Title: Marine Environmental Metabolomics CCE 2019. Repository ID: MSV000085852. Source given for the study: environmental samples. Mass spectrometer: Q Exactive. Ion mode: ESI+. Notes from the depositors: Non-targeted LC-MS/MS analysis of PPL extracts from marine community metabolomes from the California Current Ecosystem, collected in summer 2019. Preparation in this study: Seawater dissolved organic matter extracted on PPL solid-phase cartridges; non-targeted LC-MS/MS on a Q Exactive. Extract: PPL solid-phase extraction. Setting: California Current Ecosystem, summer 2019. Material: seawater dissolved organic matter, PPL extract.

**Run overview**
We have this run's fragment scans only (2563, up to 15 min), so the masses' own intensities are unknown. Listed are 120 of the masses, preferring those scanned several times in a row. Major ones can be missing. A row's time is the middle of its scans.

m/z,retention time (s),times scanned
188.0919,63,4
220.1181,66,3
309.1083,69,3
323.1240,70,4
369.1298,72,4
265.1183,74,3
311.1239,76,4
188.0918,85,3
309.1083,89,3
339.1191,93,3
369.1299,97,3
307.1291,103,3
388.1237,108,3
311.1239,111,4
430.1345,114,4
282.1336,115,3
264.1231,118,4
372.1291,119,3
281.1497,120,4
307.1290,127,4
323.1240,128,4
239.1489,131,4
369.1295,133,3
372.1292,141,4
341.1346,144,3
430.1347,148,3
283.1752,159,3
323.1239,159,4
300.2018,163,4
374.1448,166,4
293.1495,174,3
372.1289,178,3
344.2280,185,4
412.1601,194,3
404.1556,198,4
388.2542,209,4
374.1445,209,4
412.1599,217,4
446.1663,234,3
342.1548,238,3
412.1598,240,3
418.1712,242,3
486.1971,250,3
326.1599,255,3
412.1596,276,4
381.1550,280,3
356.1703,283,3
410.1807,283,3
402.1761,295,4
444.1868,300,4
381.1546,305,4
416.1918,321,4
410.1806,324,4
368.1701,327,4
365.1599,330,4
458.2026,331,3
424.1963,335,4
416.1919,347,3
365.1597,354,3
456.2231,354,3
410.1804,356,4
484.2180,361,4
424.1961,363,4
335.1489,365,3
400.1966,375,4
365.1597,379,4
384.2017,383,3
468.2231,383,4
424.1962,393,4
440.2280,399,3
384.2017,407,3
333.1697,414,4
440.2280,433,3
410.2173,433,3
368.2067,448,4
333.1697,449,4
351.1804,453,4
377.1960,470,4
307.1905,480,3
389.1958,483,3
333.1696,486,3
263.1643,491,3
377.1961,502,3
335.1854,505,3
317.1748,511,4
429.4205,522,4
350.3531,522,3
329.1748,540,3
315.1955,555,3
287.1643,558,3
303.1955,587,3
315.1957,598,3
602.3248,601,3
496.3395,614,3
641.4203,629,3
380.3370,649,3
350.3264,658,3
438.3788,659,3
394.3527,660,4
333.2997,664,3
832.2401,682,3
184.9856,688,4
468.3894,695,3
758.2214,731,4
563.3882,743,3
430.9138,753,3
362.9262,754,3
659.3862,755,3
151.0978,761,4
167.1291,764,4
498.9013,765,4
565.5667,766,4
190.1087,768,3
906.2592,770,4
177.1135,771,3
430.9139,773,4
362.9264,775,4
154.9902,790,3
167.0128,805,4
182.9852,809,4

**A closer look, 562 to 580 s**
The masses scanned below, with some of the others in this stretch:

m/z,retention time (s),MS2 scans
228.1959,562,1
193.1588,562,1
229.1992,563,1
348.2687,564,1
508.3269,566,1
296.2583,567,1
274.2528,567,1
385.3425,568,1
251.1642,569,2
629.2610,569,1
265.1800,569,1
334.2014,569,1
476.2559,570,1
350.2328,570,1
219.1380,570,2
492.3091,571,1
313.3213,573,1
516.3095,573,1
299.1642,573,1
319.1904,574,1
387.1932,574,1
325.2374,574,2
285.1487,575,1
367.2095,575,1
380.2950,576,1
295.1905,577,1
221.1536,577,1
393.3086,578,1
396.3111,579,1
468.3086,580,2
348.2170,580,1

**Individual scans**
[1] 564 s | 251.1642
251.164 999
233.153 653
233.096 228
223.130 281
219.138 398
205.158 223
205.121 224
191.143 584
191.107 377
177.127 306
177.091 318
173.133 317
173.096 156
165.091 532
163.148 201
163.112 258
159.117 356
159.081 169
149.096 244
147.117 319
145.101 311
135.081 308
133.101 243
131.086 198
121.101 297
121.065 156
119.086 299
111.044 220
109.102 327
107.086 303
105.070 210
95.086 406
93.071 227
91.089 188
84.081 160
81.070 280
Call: Mass differences fit H2O to 233.153, CH4O to 219.138, C2H4O2 to 191.143. Small ions: 173.133 C13H17+, 163.112 C11H15O+, 149.096 C10H13O+, 135.081 C9H11O+, 133.101 C10H13+, 131.086 C10H11+, 121.101 C9H13+, 121.065 C8H9O+, 119.086 C9H11+, 111.044 C6H7O2+, 109.102 C8H13+, 107.086 C8H11+, 105.070 C8H9+, 95.086 C7H11+, 93.071 C7H9+, 84.081 C5H10N+, 81.070 C6H9+. No formula scored well. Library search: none.

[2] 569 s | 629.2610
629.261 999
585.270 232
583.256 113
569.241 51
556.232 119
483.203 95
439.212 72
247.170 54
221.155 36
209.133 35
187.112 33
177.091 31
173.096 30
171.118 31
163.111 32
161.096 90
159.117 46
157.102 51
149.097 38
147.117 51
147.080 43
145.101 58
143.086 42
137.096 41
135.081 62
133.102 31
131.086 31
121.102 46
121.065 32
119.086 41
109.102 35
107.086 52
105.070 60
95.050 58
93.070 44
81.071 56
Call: C34H37N4O8+; most likely C34H36N4O8 as [M+H]+. No structure assigned. This scan alone may not settle the call.
Annotated peaks:
  m/z 629.261 precursor
  m/z 583.256 C33H35N4O6+
  m/z 569.241 C32H33N4O6+
  m/z 556.232 C31H32N4O6+•
  m/z 439.212 C26H31O6+
  m/z 247.170 C16H23O2+
  m/z 221.155 C14H21O2+
  m/z 209.133 C16H17+
  m/z 187.112 C13H15O+
  m/z 177.091 C11H13O2+
  m/z 173.096 C12H13O+
  m/z 171.118 C13H15+
  m/z 161.096 C11H13O+
  m/z 159.117 C12H15+
  m/z 157.102 C12H13+
  m/z 149.097 C10H13O+
  m/z 147.117 C11H15+
  m/z 147.080 C10H11O+
  m/z 143.086 C11H11+
  m/z 137.096 C9H13O+
  m/z 135.081 C9H11O+
  m/z 133.102 C10H13+
  m/z 131.086 C10H11+
  m/z 121.102 C9H13+
  m/z 121.065 C8H9O+
  m/z 119.086 C9H11+
  m/z 109.102 C8H13+
  m/z 107.086 C8H11+
  m/z 105.070 C8H9+
  m/z 95.050 C6H7O+
  m/z 93.070 C7H9+
  m/z 81.071 C6H9+

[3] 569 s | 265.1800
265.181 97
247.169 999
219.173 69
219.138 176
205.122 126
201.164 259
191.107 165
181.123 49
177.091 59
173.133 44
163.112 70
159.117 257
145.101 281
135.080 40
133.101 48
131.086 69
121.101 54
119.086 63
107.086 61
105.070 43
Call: C16H25O3+; most likely C16H24O3 as [M+H]+. No structure assigned.
Annotated peaks:
  m/z 265.181 precursor
  m/z 247.169 C16H23O2+
  m/z 219.138 C14H19O2+
  m/z 205.122 C13H17O2+
  m/z 201.164 C15H21+
  m/z 191.107 C12H15O2+
  m/z 181.123 C11H17O2+
  m/z 177.091 C11H13O2+
  m/z 173.133 C13H17+
  m/z 163.112 C11H15O+
  m/z 159.117 C12H15+
  m/z 135.080 C9H11O+
  m/z 133.101 C10H13+
  m/z 131.086 C10H11+
  m/z 121.101 C9H13+
  m/z 119.086 C9H11+
  m/z 107.086 C8H11+
  m/z 105.070 C8H9+

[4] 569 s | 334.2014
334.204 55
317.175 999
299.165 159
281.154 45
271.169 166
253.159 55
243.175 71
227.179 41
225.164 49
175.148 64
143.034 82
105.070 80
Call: C19H28NO4+; most likely C19H24O4 as [M+NH4]+. No structure assigned.
Annotated peaks:
  m/z 334.204 precursor
  m/z 317.175 C19H25O4+
  m/z 299.165 C19H23O3+
  m/z 281.154 C19H21O2+
  m/z 271.169 C18H23O2+
  m/z 243.175 C17H23O+
  m/z 227.179 C17H23+
  m/z 225.164 C17H21+
  m/z 175.148 C13H19+
  m/z 143.034 C6H7O4+
  m/z 105.070 C8H9+

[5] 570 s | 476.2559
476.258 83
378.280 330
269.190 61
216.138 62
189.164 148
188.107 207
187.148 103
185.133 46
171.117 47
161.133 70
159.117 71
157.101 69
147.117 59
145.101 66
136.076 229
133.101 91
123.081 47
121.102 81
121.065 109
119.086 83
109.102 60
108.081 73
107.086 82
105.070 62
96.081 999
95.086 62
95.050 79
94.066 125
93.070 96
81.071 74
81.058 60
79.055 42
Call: Mass differences fit H3PO4 to 378.280. Small ions: 161.133 C12H17+, 159.117 C12H15+, 157.101 C12H13+, 147.117 C11H15+, 136.076 C8H10NO+, 133.101 C10H13+, 121.102 C9H13+, 121.065 C8H9O+, 119.086 C9H11+, 109.102 C8H13+, 108.081 C7H10N+, 107.086 C8H11+, 105.070 C8H9+, 96.081 C6H10N+, 95.086 C7H11+, 95.050 C6H7O+, 94.066 C6H8N+, 93.070 C7H9+, 81.071 C6H9+. Formula candidates: C26H39NO5P+, score 0.34. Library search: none.

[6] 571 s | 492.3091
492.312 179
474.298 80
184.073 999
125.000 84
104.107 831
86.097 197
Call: Level 3: LPC 16:2 | C24H46NO7P | [M+H]+.
Annotated peaks:
  m/z 492.312 precursor
  m/z 474.298 C24H45NO6P+
  m/z 184.073 C5H15NO4P+
  m/z 125.000 C2H6O4P+
  m/z 104.107 C5H14NO+
  m/z 86.097 C5H12N+

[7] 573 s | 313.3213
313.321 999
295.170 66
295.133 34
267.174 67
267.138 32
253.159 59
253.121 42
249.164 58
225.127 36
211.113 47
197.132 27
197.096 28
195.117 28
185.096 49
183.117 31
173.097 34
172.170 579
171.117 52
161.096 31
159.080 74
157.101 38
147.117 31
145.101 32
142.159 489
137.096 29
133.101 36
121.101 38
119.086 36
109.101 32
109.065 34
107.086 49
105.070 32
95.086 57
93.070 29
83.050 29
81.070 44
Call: C19H41N2O+; most likely C19H40N2O as [M+H]+. No structure assigned. Likely class: Carboxylic acids and derivatives.
Annotated peaks:
  m/z 313.321 precursor
  m/z 172.170 C10H22NO+
  m/z 147.117 C11H15+
  m/z 142.159 C9H20N+
  m/z 137.096 C9H13O+
  m/z 133.101 C10H13+
  m/z 121.101 C9H13+
  m/z 119.086 C9H11+
  m/z 109.101 C8H13+
  m/z 109.065 C7H9O+
  m/z 107.086 C8H11+
  m/z 105.070 C8H9+
  m/z 95.086 C7H11+
  m/z 93.070 C7H9+
  m/z 83.050 C5H7O+
  m/z 81.070 C6H9+

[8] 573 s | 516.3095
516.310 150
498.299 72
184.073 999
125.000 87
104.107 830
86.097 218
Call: LPC 18:4, C26H46NO7P, [M+H]+; lysophosphatidylcholine by its class-specific fragments.
Annotated peaks:
  m/z 516.310 precursor
  m/z 498.299 C26H45NO6P+
  m/z 184.073 C5H15NO4P+
  m/z 125.000 C2H6O4P+
  m/z 104.107 C5H14NO+
  m/z 86.097 C5H12N+

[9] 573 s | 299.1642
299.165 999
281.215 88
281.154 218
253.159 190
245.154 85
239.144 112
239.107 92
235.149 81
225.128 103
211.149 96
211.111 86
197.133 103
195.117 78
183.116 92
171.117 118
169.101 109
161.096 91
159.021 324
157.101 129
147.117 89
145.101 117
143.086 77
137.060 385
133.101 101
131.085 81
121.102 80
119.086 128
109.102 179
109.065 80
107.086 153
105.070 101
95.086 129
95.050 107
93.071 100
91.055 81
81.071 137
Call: Composition C19H23O3+; not identified further.
Annotated peaks:
  m/z 299.165 precursor
  m/z 281.154 C19H21O2+
  m/z 253.159 C18H21O+
  m/z 245.154 C16H21O2+
  m/z 239.144 C17H19O+
  m/z 239.107 C16H15O2+
  m/z 235.149 C18H19+
  m/z 225.128 C16H17O+
  m/z 211.149 C16H19+
  m/z 197.133 C15H17+
  m/z 195.117 C15H15+
  m/z 171.117 C13H15+
  m/z 169.101 C13H13+
  m/z 161.096 C11H13O+
  m/z 157.101 C12H13+
  m/z 147.117 C11H15+
  m/z 143.086 C11H11+
  m/z 137.060 C8H9O2+
  m/z 133.101 C10H13+
  m/z 131.085 C10H11+
  m/z 121.102 C9H13+
  m/z 119.086 C9H11+
  m/z 109.102 C8H13+
  m/z 109.065 C7H9O+
  m/z 107.086 C8H11+
  m/z 105.070 C8H9+
  m/z 95.086 C7H11+
  m/z 95.050 C6H7O+
  m/z 93.071 C7H9+
  m/z 91.055 C7H7+
  m/z 81.071 C6H9+

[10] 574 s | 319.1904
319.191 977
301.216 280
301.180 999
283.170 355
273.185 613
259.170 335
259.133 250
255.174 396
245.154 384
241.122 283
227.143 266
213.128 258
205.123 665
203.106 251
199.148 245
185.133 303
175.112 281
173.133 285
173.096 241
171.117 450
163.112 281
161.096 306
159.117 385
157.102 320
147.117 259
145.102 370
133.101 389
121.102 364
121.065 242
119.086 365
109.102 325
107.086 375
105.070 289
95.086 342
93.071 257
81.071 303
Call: Level 3: related to the [M+H]+ ion of parthenolide, C=C1C(=O)OC2C1CCC(C)=CCCC1(C)OC21, with +C4H6O (+70.0419 Da). (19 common, 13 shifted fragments) Likely C19H26O4, observed as [M+H]+. The formula is firmer than the structure.
Annotated peaks:
  m/z 319.191 precursor
  m/z 301.180 C19H25O3+
  m/z 283.170 C19H23O2+
  m/z 273.185 C18H25O2+
  m/z 259.170 C17H23O2+
  m/z 259.133 C16H19O3+
  m/z 255.174 C18H23O+
  m/z 245.154 C16H21O2+
  m/z 241.122 C16H17O2+
  m/z 227.143 C16H19O+
  m/z 213.128 C15H17O+
  m/z 185.133 C14H17+
  m/z 175.112 C12H15O+
  m/z 173.096 C12H13O+
  m/z 171.117 C13H15+
  m/z 163.112 C11H15O+
  m/z 161.096 C11H13O+
  m/z 159.117 C12H15+
  m/z 157.102 C12H13+
  m/z 147.117 C11H15+
  m/z 133.101 C10H13+
  m/z 121.102 C9H13+
  m/z 121.065 C8H9O+
  m/z 119.086 C9H11+
  m/z 109.102 C8H13+
  m/z 107.086 C8H11+
  m/z 105.070 C8H9+
  m/z 95.086 C7H11+
  m/z 93.071 C7H9+
  m/z 81.071 C6H9+

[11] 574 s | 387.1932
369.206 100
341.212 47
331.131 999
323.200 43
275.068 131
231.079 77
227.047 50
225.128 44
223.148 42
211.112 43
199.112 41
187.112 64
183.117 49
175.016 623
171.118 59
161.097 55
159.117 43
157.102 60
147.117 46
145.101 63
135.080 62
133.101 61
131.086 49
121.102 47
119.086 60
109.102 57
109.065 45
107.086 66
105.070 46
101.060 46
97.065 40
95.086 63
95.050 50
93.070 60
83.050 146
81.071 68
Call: C21H32KO4+; most likely C21H32O4 as [M+K]+. No structure assigned. This scan alone may not settle the call.
Annotated peaks:
  m/z 331.131 C17H24KO4+
  m/z 275.068 C13H16KO4+
  m/z 231.079 C12H16KO2+
  m/z 227.047 C12H12KO2+
  m/z 211.112 C15H15O+
  m/z 199.112 C14H15O+
  m/z 187.112 C13H15O+
  m/z 183.117 C14H15+
  m/z 175.016 C8H8KO2+
  m/z 171.118 C13H15+
  m/z 161.097 C11H13O+
  m/z 159.117 C12H15+
  m/z 157.102 C12H13+
  m/z 147.117 C11H15+
  m/z 135.080 C9H11O+
  m/z 133.101 C10H13+
  m/z 131.086 C10H11+
  m/z 121.102 C9H13+
  m/z 119.086 C9H11+
  m/z 109.102 C8H13+
  m/z 109.065 C7H9O+
  m/z 107.086 C8H11+
  m/z 105.070 C8H9+
  m/z 101.060 C5H9O2+
  m/z 97.065 C6H9O+
  m/z 95.086 C7H11+
  m/z 95.050 C6H7O+
  m/z 93.070 C7H9+
  m/z 83.050 C5H7O+
  m/z 81.071 C6H9+

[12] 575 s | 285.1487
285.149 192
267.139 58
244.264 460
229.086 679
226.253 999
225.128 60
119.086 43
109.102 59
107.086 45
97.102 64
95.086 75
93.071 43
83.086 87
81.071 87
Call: Composition C18H21O3+; not identified further. Much of the strong signal is not assigned to this ion.

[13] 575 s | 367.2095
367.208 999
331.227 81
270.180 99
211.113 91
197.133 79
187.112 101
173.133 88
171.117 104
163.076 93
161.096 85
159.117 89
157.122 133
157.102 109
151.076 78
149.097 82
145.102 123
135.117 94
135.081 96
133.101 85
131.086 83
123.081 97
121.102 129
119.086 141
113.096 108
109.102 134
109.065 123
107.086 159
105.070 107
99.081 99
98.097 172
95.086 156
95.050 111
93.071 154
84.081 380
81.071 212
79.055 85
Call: Small ions: 173.133 C13H17+, 171.117 C13H15+, 159.117 C12H15+, 157.122 C9H17O2+, 157.102 C12H13+, 149.097 C10H13O+, 135.117 C10H15+, 135.081 C9H11O+, 133.101 C10H13+, 131.086 C10H11+, 123.081 C8H11O+, 121.102 C9H13+, 119.086 C9H11+, 113.096 C7H13O+, 109.102 C8H13+, 109.065 C7H9O+, 107.086 C8H11+, 105.070 C8H9+, 99.081 C6H11O+, 98.097 C6H12N+, 95.086 C7H11+, 95.050 C6H7O+, 93.071 C7H9+, 84.081 C5H10N+, 81.071 C6H9+, 79.055 C6H7+. No formula scored well. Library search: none.

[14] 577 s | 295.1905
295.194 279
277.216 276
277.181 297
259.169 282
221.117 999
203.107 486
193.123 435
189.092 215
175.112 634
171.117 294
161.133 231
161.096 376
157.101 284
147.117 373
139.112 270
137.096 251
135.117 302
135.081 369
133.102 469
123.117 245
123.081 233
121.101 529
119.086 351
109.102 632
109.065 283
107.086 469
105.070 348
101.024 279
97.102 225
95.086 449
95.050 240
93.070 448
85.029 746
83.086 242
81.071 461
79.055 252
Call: Composition C17H27O4+; not identified further. This scan alone may not settle the call.
Annotated peaks:
  m/z 295.194 precursor
  m/z 277.181 C17H25O3+
  m/z 193.123 C12H17O2+
  m/z 175.112 C12H15O+
  m/z 161.133 C12H17+
  m/z 161.096 C11H13O+
  m/z 147.117 C11H15+
  m/z 139.112 C9H15O+
  m/z 137.096 C9H13O+
  m/z 135.117 C10H15+
  m/z 135.081 C9H11O+
  m/z 133.102 C10H13+
  m/z 123.117 C9H15+
  m/z 123.081 C8H11O+
  m/z 121.101 C9H13+
  m/z 119.086 C9H11+
  m/z 109.102 C8H13+
  m/z 109.065 C7H9O+
  m/z 107.086 C8H11+
  m/z 105.070 C8H9+
  m/z 101.024 C4H5O3+
  m/z 97.102 C7H13+
  m/z 95.086 C7H11+
  m/z 95.050 C6H7O+
  m/z 93.070 C7H9+
  m/z 85.029 C4H5O2+
  m/z 83.086 C6H11+
  m/z 81.071 C6H9+
  m/z 79.055 C6H7+

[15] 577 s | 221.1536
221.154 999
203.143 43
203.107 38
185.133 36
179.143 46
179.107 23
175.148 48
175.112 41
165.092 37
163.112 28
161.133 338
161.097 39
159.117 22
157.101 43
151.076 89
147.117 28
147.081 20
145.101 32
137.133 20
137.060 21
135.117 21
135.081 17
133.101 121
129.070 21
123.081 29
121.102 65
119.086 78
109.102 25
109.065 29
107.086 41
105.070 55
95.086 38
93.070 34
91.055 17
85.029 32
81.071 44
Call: Composition C14H21O2+; not identified further.
Annotated peaks:
  m/z 221.154 precursor
  m/z 203.143 C14H19O+
  m/z 185.133 C14H17+
  m/z 179.143 C12H19O+
  m/z 179.107 C11H15O2+
  m/z 175.148 C13H19+
  m/z 175.112 C12H15O+
  m/z 165.092 C10H13O2+
  m/z 163.112 C11H15O+
  m/z 161.133 C12H17+
  m/z 161.097 C11H13O+
  m/z 159.117 C12H15+
  m/z 157.101 C12H13+
  m/z 151.076 C9H11O2+
  m/z 147.117 C11H15+
  m/z 147.081 C10H11O+
  m/z 137.133 C10H17+
  m/z 137.060 C8H9O2+
  m/z 135.117 C10H15+
  m/z 135.081 C9H11O+
  m/z 133.101 C10H13+
  m/z 123.081 C8H11O+
  m/z 121.102 C9H13+
  m/z 119.086 C9H11+
  m/z 109.102 C8H13+
  m/z 109.065 C7H9O+
  m/z 107.086 C8H11+
  m/z 105.070 C8H9+
  m/z 95.086 C7H11+
  m/z 93.070 C7H9+
  m/z 91.055 C7H7+
  m/z 85.029 C4H5O2+
  m/z 81.071 C6H9+

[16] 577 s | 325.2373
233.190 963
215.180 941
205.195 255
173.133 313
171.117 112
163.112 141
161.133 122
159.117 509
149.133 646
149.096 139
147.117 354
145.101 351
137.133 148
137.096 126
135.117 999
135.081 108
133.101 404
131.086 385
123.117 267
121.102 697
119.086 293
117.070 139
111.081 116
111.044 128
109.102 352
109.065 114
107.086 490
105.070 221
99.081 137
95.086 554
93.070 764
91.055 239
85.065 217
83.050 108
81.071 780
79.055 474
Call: Probably MG 16:3, C19H32O4, as [M+H]+.
Annotated peaks:
  m/z 233.190 C16H25O+
  m/z 215.180 C16H23+
  m/z 205.195 C15H25+
  m/z 173.133 C13H17+
  m/z 171.117 C13H15+
  m/z 163.112 C11H15O+
  m/z 161.133 C12H17+
  m/z 159.117 C12H15+
  m/z 149.133 C11H17+
  m/z 149.096 C10H13O+
  m/z 147.117 C11H15+
  m/z 137.133 C10H17+
  m/z 137.096 C9H13O+
  m/z 135.117 C10H15+
  m/z 135.081 C9H11O+
  m/z 133.101 C10H13+
  m/z 131.086 C10H11+
  m/z 123.117 C9H15+
  m/z 121.102 C9H13+
  m/z 119.086 C9H11+
  m/z 117.070 C9H9+
  m/z 111.081 C7H11O+
  m/z 111.044 C6H7O2+
  m/z 109.102 C8H13+
  m/z 109.065 C7H9O+
  m/z 107.086 C8H11+
  m/z 105.070 C8H9+
  m/z 99.081 C6H11O+
  m/z 95.086 C7H11+
  m/z 93.070 C7H9+
  m/z 91.055 C7H7+
  m/z 85.065 C5H9O+
  m/z 83.050 C5H7O+
  m/z 81.071 C6H9+
  m/z 79.055 C6H7+

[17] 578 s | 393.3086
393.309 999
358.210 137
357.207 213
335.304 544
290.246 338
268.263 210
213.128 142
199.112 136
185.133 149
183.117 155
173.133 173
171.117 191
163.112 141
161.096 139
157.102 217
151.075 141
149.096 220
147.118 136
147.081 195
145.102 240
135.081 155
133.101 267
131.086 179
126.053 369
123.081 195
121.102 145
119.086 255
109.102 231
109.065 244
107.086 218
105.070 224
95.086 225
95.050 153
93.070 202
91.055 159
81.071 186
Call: Tentatively Myristamidopropyl betaine, CCCCCCCCCCCCCC(=O)NCCC[N+](C)(C)CC(=O)[O-] or a related isomer (C21H42N2O3, [M+Na]+). This scan alone may not settle the call.
Annotated peaks:
  m/z 393.309 precursor
  m/z 335.304 C19H40N2NaO+
  m/z 290.246 C17H33NNaO+
  m/z 185.133 C14H17+
  m/z 183.117 C14H15+
  m/z 173.133 C13H17+
  m/z 171.117 C13H15+
  m/z 163.112 C11H15O+
  m/z 161.096 C11H13O+
  m/z 157.102 C12H13+
  m/z 151.075 C9H11O2+
  m/z 149.096 C10H13O+
  m/z 147.118 C11H15+
  m/z 147.081 C10H11O+
  m/z 135.081 C9H11O+
  m/z 133.101 C10H13+
  m/z 131.086 C10H11+
  m/z 126.053 C4H9NNaO2+
  m/z 123.081 C8H11O+
  m/z 121.102 C9H13+
  m/z 119.086 C9H11+
  m/z 109.102 C8H13+
  m/z 109.065 C7H9O+
  m/z 107.086 C8H11+
  m/z 105.070 C8H9+
  m/z 95.086 C7H11+
  m/z 95.050 C6H7O+
  m/z 93.070 C7H9+
  m/z 91.055 C7H7+
  m/z 81.071 C6H9+

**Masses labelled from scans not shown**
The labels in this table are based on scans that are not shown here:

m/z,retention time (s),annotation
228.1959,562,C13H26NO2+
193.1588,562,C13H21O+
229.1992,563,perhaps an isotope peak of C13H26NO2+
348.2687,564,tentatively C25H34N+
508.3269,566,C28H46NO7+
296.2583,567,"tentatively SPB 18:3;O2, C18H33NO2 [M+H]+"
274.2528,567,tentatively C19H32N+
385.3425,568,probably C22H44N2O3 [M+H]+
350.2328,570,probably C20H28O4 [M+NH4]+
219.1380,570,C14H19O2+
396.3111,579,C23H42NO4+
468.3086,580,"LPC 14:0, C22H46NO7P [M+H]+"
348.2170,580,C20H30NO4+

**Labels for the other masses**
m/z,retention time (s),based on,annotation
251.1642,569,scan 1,unlabelled
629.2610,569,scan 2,probably C34H36N4O8 [M+H]+
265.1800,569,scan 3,probably C16H24O3 [M+H]+
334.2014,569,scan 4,probably C19H24O4 [M+NH4]+
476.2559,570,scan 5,unlabelled
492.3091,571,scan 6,"LPC 16:2, C24H46NO7P [M+H]+"
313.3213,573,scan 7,probably C19H40N2O [M+H]+
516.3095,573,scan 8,"LPC 18:4, C26H46NO7P [M+H]+"
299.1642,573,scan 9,C19H23O3+
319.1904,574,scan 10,probably C19H26O4 [M+H]+
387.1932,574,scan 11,probably C21H32O4 [M+K]+
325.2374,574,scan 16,"likely MG 16:3, C19H32O4 [M+H]+"
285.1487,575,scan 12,probably C18H21O3+ (the spectrum may be mixed)
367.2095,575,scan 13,unlabelled
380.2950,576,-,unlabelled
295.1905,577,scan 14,probably C17H27O4+
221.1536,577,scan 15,C14H21O2+
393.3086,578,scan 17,"tentatively Myristamidopropyl betaine or an isomer, C21H42N2O3 [M+Na]+, usually a lab contaminant"